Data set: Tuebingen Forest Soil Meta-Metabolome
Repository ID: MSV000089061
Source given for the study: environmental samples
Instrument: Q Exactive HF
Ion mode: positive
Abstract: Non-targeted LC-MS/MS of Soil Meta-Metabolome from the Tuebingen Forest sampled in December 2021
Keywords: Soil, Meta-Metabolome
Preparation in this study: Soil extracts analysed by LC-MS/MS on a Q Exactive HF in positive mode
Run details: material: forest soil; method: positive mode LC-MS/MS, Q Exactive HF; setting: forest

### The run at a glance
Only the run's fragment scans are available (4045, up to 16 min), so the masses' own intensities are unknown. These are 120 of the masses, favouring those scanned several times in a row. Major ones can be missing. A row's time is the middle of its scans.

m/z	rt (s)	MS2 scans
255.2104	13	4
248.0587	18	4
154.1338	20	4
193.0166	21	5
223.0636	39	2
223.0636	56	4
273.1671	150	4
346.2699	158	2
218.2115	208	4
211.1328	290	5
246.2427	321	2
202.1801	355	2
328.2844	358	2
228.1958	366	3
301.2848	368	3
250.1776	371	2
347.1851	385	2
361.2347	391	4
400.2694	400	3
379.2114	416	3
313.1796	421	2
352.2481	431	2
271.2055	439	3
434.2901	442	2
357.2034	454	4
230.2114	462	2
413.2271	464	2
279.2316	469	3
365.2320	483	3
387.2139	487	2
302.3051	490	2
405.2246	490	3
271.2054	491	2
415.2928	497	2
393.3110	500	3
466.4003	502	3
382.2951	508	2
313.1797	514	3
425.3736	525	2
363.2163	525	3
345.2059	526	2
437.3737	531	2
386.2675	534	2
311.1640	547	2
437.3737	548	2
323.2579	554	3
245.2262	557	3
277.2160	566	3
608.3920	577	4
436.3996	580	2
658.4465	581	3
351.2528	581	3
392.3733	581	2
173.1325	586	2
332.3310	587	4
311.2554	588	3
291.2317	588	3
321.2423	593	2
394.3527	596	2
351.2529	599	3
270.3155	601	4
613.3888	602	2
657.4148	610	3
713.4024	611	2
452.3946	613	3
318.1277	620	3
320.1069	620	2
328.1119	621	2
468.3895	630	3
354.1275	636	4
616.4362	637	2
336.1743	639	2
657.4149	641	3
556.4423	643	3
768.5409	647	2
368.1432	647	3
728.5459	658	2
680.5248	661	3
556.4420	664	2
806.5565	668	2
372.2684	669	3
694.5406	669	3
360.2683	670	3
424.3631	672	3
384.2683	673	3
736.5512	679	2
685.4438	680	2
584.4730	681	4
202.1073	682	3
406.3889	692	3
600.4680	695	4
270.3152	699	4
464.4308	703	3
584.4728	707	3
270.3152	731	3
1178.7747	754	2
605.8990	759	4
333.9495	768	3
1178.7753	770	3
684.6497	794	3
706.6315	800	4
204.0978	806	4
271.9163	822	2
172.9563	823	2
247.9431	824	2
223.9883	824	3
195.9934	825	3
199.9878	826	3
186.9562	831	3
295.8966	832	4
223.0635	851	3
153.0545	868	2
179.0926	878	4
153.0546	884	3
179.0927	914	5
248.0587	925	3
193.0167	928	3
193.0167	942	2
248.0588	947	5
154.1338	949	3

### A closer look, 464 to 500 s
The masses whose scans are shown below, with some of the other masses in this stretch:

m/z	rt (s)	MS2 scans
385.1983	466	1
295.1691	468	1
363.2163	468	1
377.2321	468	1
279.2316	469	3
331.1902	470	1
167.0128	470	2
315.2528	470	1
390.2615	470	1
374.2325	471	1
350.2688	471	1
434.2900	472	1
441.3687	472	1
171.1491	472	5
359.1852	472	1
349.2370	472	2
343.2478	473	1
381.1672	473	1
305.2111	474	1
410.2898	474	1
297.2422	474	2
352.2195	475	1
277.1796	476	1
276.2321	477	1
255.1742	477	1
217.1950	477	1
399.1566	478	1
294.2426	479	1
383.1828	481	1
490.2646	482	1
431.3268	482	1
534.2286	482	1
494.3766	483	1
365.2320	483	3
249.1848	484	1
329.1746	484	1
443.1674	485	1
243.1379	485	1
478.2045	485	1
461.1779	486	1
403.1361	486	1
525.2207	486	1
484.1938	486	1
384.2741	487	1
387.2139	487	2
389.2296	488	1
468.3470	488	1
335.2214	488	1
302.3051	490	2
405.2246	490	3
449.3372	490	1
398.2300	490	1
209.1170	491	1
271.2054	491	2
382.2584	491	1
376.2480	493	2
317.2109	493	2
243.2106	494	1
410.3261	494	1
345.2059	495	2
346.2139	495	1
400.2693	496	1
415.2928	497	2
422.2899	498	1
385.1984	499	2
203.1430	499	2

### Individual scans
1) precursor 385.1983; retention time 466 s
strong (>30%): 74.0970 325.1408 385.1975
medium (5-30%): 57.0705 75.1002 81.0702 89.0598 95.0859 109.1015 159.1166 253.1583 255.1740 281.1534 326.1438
Ion formula C21H30NaO5+; adduct and structure open. This ion alone may not settle the call.

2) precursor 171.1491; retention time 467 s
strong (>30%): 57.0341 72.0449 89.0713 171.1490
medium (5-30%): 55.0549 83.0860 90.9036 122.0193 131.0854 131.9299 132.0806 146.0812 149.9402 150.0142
Ion C9H19N2O+, likely [M+H]+ of C9H18N2O; structure open.
Annotated peaks:
  55.0549: C4H7+
  57.0341: C3H5O+
  72.0449: C3H6NO+ (C6H13N lost)
  83.0860: C6H11+ (C3H8N2O lost)
  89.0713: C3H9N2O+ (C6H10 lost)
  171.1490: C9H19N2O+ precursor

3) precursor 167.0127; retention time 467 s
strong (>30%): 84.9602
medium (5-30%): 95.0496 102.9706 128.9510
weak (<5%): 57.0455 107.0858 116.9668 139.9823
Likely inorganic or metal-containing ion. A better scan would help confirm this.

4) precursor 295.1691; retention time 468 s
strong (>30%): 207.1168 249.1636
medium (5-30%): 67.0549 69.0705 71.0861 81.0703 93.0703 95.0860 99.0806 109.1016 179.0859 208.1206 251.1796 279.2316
Ion formula C20H23O2+; adduct and structure open.
Annotated peaks:
  67.0549: C5H7+
  69.0705: C5H9+
  71.0861: C5H11+
  81.0703: C6H9+
  93.0703: C7H9+
  95.0860: C7H11+
  99.0806: C6H11O+
  109.1016: C8H13+
  179.0859: C14H11+
  207.1168: C16H15+ (C4H8O2 lost)
  249.1636: C19H21+ (CH2O2 lost)
  251.1796: C19H23+ (CO2 lost)

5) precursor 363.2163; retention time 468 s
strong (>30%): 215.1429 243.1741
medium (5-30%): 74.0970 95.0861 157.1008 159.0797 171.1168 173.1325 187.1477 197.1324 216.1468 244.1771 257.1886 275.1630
Ion C21H31O5+, likely [M+H]+ of C21H30O5; structure open.
Annotated peaks:
  95.0861: C7H11+
  157.1008: C12H13+
  159.0797: C11H11O+
  171.1168: C13H15+
  173.1325: C13H17+
  187.1477: C14H19+
  197.1324: C15H17+
  215.1429: C15H19O+
  243.1741: C17H23O+

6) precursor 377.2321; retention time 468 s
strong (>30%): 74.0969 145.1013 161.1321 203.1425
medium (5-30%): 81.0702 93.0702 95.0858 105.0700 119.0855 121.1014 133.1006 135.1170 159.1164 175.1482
Ion formula C22H33O5+; adduct and structure open.
Annotated peaks:
  81.0702: C6H9+
  93.0702: C7H9+
  95.0858: C7H11+
  105.0700: C8H9+
  119.0855: C9H11+
  135.1170: C10H15+
  145.1013: C11H13+
  159.1164: C12H15+
  161.1321: C12H17+
  175.1482: C13H19+
  203.1425: C14H19O+

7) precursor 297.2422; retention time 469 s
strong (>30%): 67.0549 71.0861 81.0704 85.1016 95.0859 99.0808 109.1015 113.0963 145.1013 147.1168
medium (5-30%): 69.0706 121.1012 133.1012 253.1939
Ion formula C18H33O3+; adduct and structure open.
Annotated peaks:
  67.0549: C5H7+
  69.0706: C5H9+
  71.0861: C5H11+
  81.0704: C6H9+
  85.1016: C6H13+
  95.0859: C7H11+
  99.0808: C6H11O+
  109.1015: C8H13+
  113.0963: C7H13O+
  145.1013: C11H13+
  147.1168: C11H15+

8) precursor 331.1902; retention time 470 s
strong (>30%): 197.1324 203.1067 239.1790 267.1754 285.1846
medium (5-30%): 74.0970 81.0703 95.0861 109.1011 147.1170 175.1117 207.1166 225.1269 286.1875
Ion C20H27O4+, likely [M+H]+ of C20H26O4; structure open.
Annotated peaks:
  81.0703: C6H9+
  95.0861: C7H11+
  109.1011: C8H13+
  147.1170: C11H15+
  175.1117: C12H15O+
  197.1324: C15H17+
  203.1067: C13H15O2+
  225.1269: C16H17O+
  239.1790: C18H23+ (C2H4O4 lost)
  267.1754: C19H23O+ (CH2O2 + H2O lost)
  285.1846: C19H25O2+ (CH2O2 lost)

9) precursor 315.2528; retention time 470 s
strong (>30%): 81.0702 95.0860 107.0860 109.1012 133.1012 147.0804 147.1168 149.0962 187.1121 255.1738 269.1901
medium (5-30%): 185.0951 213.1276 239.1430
Ion formula probably C18H35O4+.
Annotated peaks:
  81.0702: C6H9+
  95.0860: C7H11+
  107.0860: C8H11+
  109.1012: C8H13+
  147.0804: C10H11O+
  147.1168: C11H15+
  149.0962: C10H13O+

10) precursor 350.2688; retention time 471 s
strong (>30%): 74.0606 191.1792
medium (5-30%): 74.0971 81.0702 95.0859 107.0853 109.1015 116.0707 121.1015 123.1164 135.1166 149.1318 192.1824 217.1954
Ion C21H36NO3+, likely [M+H]+ of C21H35NO3; structure open.
Annotated peaks:
  74.0606: C3H8NO+
  74.0971: C4H12N+
  81.0702: C6H9+
  95.0859: C7H11+
  107.0853: C8H11+
  109.1015: C8H13+
  116.0707: C5H10NO2+
  123.1164: C9H15+
  135.1166: C10H15+
  149.1318: C11H17+
  191.1792: C14H23+
  217.1954: C16H25+

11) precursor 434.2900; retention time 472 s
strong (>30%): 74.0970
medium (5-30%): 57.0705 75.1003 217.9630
Ion formula probably C25H40NO5+. This ion alone may not settle the call.
Annotated peaks:
  57.0705: C4H9+
  74.0970: C4H12N+

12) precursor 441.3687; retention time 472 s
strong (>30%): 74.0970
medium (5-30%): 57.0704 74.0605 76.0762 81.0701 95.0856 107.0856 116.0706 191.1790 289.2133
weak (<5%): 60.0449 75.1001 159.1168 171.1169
Ion formula probably C25H49N2O4+. This ion alone may not settle the call.
Annotated peaks:
  57.0704: C4H9+
  60.0449: C2H6NO+
  74.0605: C3H8NO+
  74.0970: C4H12N+
  76.0762: C3H10NO+
  81.0701: C6H9+
  95.0856: C7H11+
  107.0856: C8H11+
  116.0706: C5H10NO2+
  159.1168: C12H15+
  171.1169: C13H15+
  191.1790: C14H23+
  289.2133: C14H29N2O4+

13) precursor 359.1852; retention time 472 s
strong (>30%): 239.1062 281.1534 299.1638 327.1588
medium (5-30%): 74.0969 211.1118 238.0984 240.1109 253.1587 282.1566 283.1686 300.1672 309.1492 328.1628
Ion C21H27O5+, likely [M+H]+ of C21H26O5; structure open.
Annotated peaks:
  211.1118: C15H15O+
  238.0984: C16H14O2+•
  239.1062: C16H15O2+
  253.1587: C18H21O+
  281.1534: C19H21O2+ (C2H6O3 lost)
  299.1638: C19H23O3+ (C2H4O2 lost)
  309.1492: C20H21O3+
  327.1588: C20H23O4+ (CH4O lost)

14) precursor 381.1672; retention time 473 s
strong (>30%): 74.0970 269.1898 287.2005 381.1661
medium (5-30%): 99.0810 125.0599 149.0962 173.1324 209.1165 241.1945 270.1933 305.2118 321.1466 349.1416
Elutes with scan 13, and together they fit one molecule, C21H26O5, as [M+H]+ there and [M+Na]+ here. So this ion is probably C21H26NaO5+.
Annotated peaks:
  99.0810: C6H11O+
  125.0599: C7H9O2+
  149.0962: C10H13O+
  173.1324: C13H17+
  241.1945: C18H25+
  269.1898: C19H25O+
  321.1466: C19H22NaO3+ (C2H4O2 lost)
  349.1416: C20H22NaO4+ (CH4O lost)
  381.1661: C21H26NaO5+ precursor

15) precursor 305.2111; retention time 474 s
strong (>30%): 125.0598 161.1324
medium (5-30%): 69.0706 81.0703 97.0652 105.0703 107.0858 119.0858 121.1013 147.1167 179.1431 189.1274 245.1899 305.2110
Ion formula C19H29O3+; adduct and structure open.
Annotated peaks:
  69.0706: C5H9+
  81.0703: C6H9+
  97.0652: C6H9O+
  105.0703: C8H9+
  107.0858: C8H11+
  119.0858: C9H11+
  125.0598: C7H9O2+
  147.1167: C11H15+
  161.1324: C12H17+
  179.1431: C12H19O+
  189.1274: C13H17O+
  245.1899: C17H25O+ (C2H4O2 lost)
  305.2110: C19H29O3+ precursor

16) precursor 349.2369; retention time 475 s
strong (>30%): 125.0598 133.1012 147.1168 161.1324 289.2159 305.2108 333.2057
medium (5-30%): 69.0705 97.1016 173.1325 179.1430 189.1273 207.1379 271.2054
Ion C21H33O4+, likely [M+H]+ of C21H32O4; structure open.
Annotated peaks:
  69.0705: C5H9+
  97.1016: C7H13+
  125.0598: C7H9O2+
  147.1168: C11H15+
  161.1324: C12H17+
  173.1325: C13H17+
  179.1430: C12H19O+
  189.1273: C13H17O+
  207.1379: C13H19O2+
  271.2054: C19H27O+ (C2H6O3 lost)
  289.2159: C19H29O2+ (C2H4O2 lost)
  305.2108: C19H29O3+ (C2H4O lost)
  333.2057: C20H29O4+ (CH4 lost)

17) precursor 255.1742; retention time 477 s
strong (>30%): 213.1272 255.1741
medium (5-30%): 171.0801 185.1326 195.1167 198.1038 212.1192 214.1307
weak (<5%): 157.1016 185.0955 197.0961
Ion formula C18H23O+; adduct and structure open.
Annotated peaks:
  157.1016: C12H13+ (C6H10O lost)
  171.0801: C12H11O+ (C6H12 lost)
  185.0955: C13H13O+ (C5H10 lost)
  185.1326: C14H17+ (C4H6O lost)
  195.1167: C15H15+ (C3H8O lost)
  197.0961: C14H13O+ (C4H10 lost)
  198.1038: C14H14O+•
  212.1192: C15H16O+•
  213.1272: C15H17O+ (C3H6 lost)
  255.1741: C18H23O+ precursor

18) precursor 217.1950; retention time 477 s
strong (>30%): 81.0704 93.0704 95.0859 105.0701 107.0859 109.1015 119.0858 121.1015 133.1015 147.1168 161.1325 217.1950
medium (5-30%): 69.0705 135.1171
Ion formula C16H25+; adduct and structure open.
Annotated peaks:
  69.0705: C5H9+
  81.0704: C6H9+
  93.0704: C7H9+
  95.0859: C7H11+
  105.0701: C8H9+
  107.0859: C8H11+
  109.1015: C8H13+
  119.0858: C9H11+ (C7H14 lost)
  135.1171: C10H15+ (C6H10 lost)
  147.1168: C11H15+ (C5H10 lost)
  161.1325: C12H17+ (C4H8 lost)
  217.1950: C16H25+ precursor

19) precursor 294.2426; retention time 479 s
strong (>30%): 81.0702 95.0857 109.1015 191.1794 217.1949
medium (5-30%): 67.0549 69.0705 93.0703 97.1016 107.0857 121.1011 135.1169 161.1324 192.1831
Ion formula probably C18H32NO2+.
Annotated peaks:
  67.0549: C5H7+
  69.0705: C5H9+
  81.0702: C6H9+
  93.0703: C7H9+
  95.0857: C7H11+
  97.1016: C7H13+
  107.0857: C8H11+
  109.1015: C8H13+
  135.1169: C10H15+
  161.1324: C12H17+
  191.1794: C14H23+
  217.1949: C16H25+ (C2H7NO2 lost)

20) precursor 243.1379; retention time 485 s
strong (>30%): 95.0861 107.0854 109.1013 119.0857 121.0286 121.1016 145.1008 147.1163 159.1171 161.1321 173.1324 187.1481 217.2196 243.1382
Ion formula probably C16H19O2+.
Annotated peaks:
  95.0861: C7H11+
  107.0854: C8H11+
  109.1013: C8H13+
  119.0857: C9H11+
  121.0286: C7H5O2+
  145.1008: C11H13+ (C5H6O2 lost)
  147.1163: C11H15+ (C5H4O2 lost)
  159.1171: C12H15+ (C4H4O2 lost)
  161.1321: C12H17+ (C4H2O2 lost)
  173.1324: C13H17+ (C3H2O2 lost)
  187.1481: C14H19+ (C2O2 lost)
  243.1382: C16H19O2+ precursor

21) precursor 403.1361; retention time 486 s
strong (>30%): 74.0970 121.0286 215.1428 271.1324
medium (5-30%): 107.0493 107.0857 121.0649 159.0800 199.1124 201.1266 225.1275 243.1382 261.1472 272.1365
By mass alone: 121.0649 C8H9O+, 107.0857 C8H11+, 107.0493 C7H7O+, 74.0970 C4H12N+.

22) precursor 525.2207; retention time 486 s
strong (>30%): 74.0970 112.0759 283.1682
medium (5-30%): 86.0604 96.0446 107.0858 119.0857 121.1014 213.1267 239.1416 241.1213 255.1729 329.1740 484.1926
By mass alone: 119.0857 C9H11+, 112.0759 C6H10NO+, 107.0858 C8H11+, 96.0446 C5H6NO+, 86.0604 C4H8NO+, 74.0970 C4H12N+.

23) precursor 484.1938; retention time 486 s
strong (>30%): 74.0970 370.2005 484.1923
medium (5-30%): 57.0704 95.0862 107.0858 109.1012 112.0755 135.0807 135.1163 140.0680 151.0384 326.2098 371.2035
By mass alone: 135.0807 C9H11O+, 112.0755 C6H10NO+, 109.1012 C8H13+, 107.0858 C8H11+, 74.0970 C4H12N+, 57.0704 C4H9+.

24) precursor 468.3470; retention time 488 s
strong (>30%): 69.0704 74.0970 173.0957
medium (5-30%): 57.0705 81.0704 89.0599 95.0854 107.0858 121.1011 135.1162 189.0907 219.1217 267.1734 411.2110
Ion formula C30H46NO3+; adduct and structure open.
Annotated peaks:
  57.0705: C4H9+
  69.0704: C5H9+
  81.0704: C6H9+
  95.0854: C7H11+
  107.0858: C8H11+
  135.1162: C10H15+
  173.0957: C12H13O+
  189.0907: C12H13O2+

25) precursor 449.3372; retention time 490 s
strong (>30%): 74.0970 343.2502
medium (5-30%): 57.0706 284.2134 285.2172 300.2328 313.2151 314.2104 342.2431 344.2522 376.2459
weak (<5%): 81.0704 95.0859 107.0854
Ion formula probably C26H45N2O4+.
Annotated peaks:
  57.0706: C4H9+
  74.0970: C4H12N+
  81.0704: C6H9+
  95.0859: C7H11+
  107.0854: C8H11+
  284.2134: C20H28O+•
  300.2328: C20H30NO+
  343.2502: C22H33NO2+•
Structure candidates for C26H44N2O4 [M+H]+, most likely first:
  CCN(CC)C(=O)C1CCC2C3CCC4N(C)C(=O)C(OC)(OC)CC4(C)C3CCC12C (0.10)
  none of these (0.90)

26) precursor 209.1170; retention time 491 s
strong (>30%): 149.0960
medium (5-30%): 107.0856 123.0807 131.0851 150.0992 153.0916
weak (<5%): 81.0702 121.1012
Ion C12H17O3+, likely [M+H]+ of C12H16O3; structure open.
Annotated peaks:
  81.0702: C6H9+
  107.0856: C8H11+
  123.0807: C8H11O+ (C4H6O2 lost)
  131.0851: C10H11+ (C2H6O3 lost)
  149.0960: C10H13O+ (C2H4O2 lost)
  153.0916: C9H13O2+ (C3H4O lost)

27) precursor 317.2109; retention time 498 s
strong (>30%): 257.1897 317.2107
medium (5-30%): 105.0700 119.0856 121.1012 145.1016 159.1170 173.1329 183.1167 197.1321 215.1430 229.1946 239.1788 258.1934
Ion formula C20H29O3+; adduct and structure open.
Annotated peaks:
  105.0700: C8H9+
  119.0856: C9H11+
  145.1016: C11H13+
  159.1170: C12H15+
  173.1329: C13H17+
  183.1167: C14H15+
  197.1321: C15H17+
  215.1430: C15H19O+
  229.1946: C17H25+ (C3H4O3 lost)
  239.1788: C18H23+ (C2H6O3 lost)
  257.1897: C18H25O+ (C2H4O2 lost)
  317.2107: C20H29O3+ precursor

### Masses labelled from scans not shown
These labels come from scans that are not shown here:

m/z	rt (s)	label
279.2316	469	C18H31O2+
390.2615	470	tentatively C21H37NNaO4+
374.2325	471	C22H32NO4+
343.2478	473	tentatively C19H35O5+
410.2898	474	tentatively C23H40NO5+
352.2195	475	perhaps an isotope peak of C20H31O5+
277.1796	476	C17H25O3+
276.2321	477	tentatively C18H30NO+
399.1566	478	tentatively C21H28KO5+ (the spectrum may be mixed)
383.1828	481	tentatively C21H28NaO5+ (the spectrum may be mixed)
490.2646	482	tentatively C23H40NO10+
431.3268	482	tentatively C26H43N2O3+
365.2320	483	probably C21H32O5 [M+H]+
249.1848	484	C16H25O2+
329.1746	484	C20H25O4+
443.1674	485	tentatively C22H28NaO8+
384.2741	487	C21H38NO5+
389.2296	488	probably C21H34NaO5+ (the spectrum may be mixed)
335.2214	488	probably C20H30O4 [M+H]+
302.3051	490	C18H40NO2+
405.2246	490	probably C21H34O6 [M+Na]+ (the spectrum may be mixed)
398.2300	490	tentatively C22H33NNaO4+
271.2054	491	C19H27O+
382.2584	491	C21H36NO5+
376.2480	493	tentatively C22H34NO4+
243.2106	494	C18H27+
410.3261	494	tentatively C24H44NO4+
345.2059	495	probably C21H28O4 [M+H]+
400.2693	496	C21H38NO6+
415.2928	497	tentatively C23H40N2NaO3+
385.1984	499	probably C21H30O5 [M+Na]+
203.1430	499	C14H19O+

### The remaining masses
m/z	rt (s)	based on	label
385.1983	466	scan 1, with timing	probably [M+Na]+ of the molecule that gives 363.2163 (C21H30O5)
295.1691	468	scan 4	C20H23O2+
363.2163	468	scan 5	probably C21H30O5 [M+H]+
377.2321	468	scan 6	C22H33O5+
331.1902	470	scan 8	probably C20H26O4 [M+H]+
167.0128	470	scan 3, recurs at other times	probably an inorganic or metal-containing ion (perhaps background, or a peak's tail)
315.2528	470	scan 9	tentatively C18H35O4+
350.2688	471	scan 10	probably C21H35NO3 [M+H]+
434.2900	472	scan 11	tentatively C25H40NO5+
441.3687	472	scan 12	tentatively C25H49N2O4+
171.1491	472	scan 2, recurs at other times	probably C9H18N2O [M+H]+ (perhaps background, or a peak's tail)
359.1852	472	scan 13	probably C21H26O5 [M+H]+
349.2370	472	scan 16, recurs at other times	probably C21H32O4 [M+H]+ (perhaps background, or a peak's tail)
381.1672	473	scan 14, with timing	probably [M+Na]+ of the molecule that gives 359.1852 (C21H26O5)
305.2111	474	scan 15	C19H29O3+
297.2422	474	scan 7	C18H33O3+
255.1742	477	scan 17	C18H23O+
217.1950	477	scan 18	C16H25+
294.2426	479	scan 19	tentatively C18H32NO2+
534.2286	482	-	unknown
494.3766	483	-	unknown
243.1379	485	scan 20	tentatively C16H19O2+
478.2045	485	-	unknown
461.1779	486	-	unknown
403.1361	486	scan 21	unknown
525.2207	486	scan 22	unknown
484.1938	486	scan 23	unknown
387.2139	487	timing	probably [M+Na]+ of the molecule that gives 365.2320 (C21H32O5)
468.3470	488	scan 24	C30H46NO3+
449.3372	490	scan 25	tentatively C26H45N2O4+
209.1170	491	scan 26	probably C12H16O3 [M+H]+
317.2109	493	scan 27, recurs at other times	C20H29O3+ (perhaps background, or a peak's tail)
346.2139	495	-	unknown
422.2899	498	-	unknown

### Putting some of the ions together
- At 468 s, 2 masses probably come from one molecule, C21H30O5: 363.2163 [M+H]+ and 385.1983 [M+Na]+.
- At 472 s, 2 masses probably come from one molecule, C21H26O5: 359.1852 [M+H]+ and 381.1672 [M+Na]+.
- At 483 s, 2 masses probably come from one molecule, C21H32O5: 365.2320 [M+H]+ and 387.2139 [M+Na]+.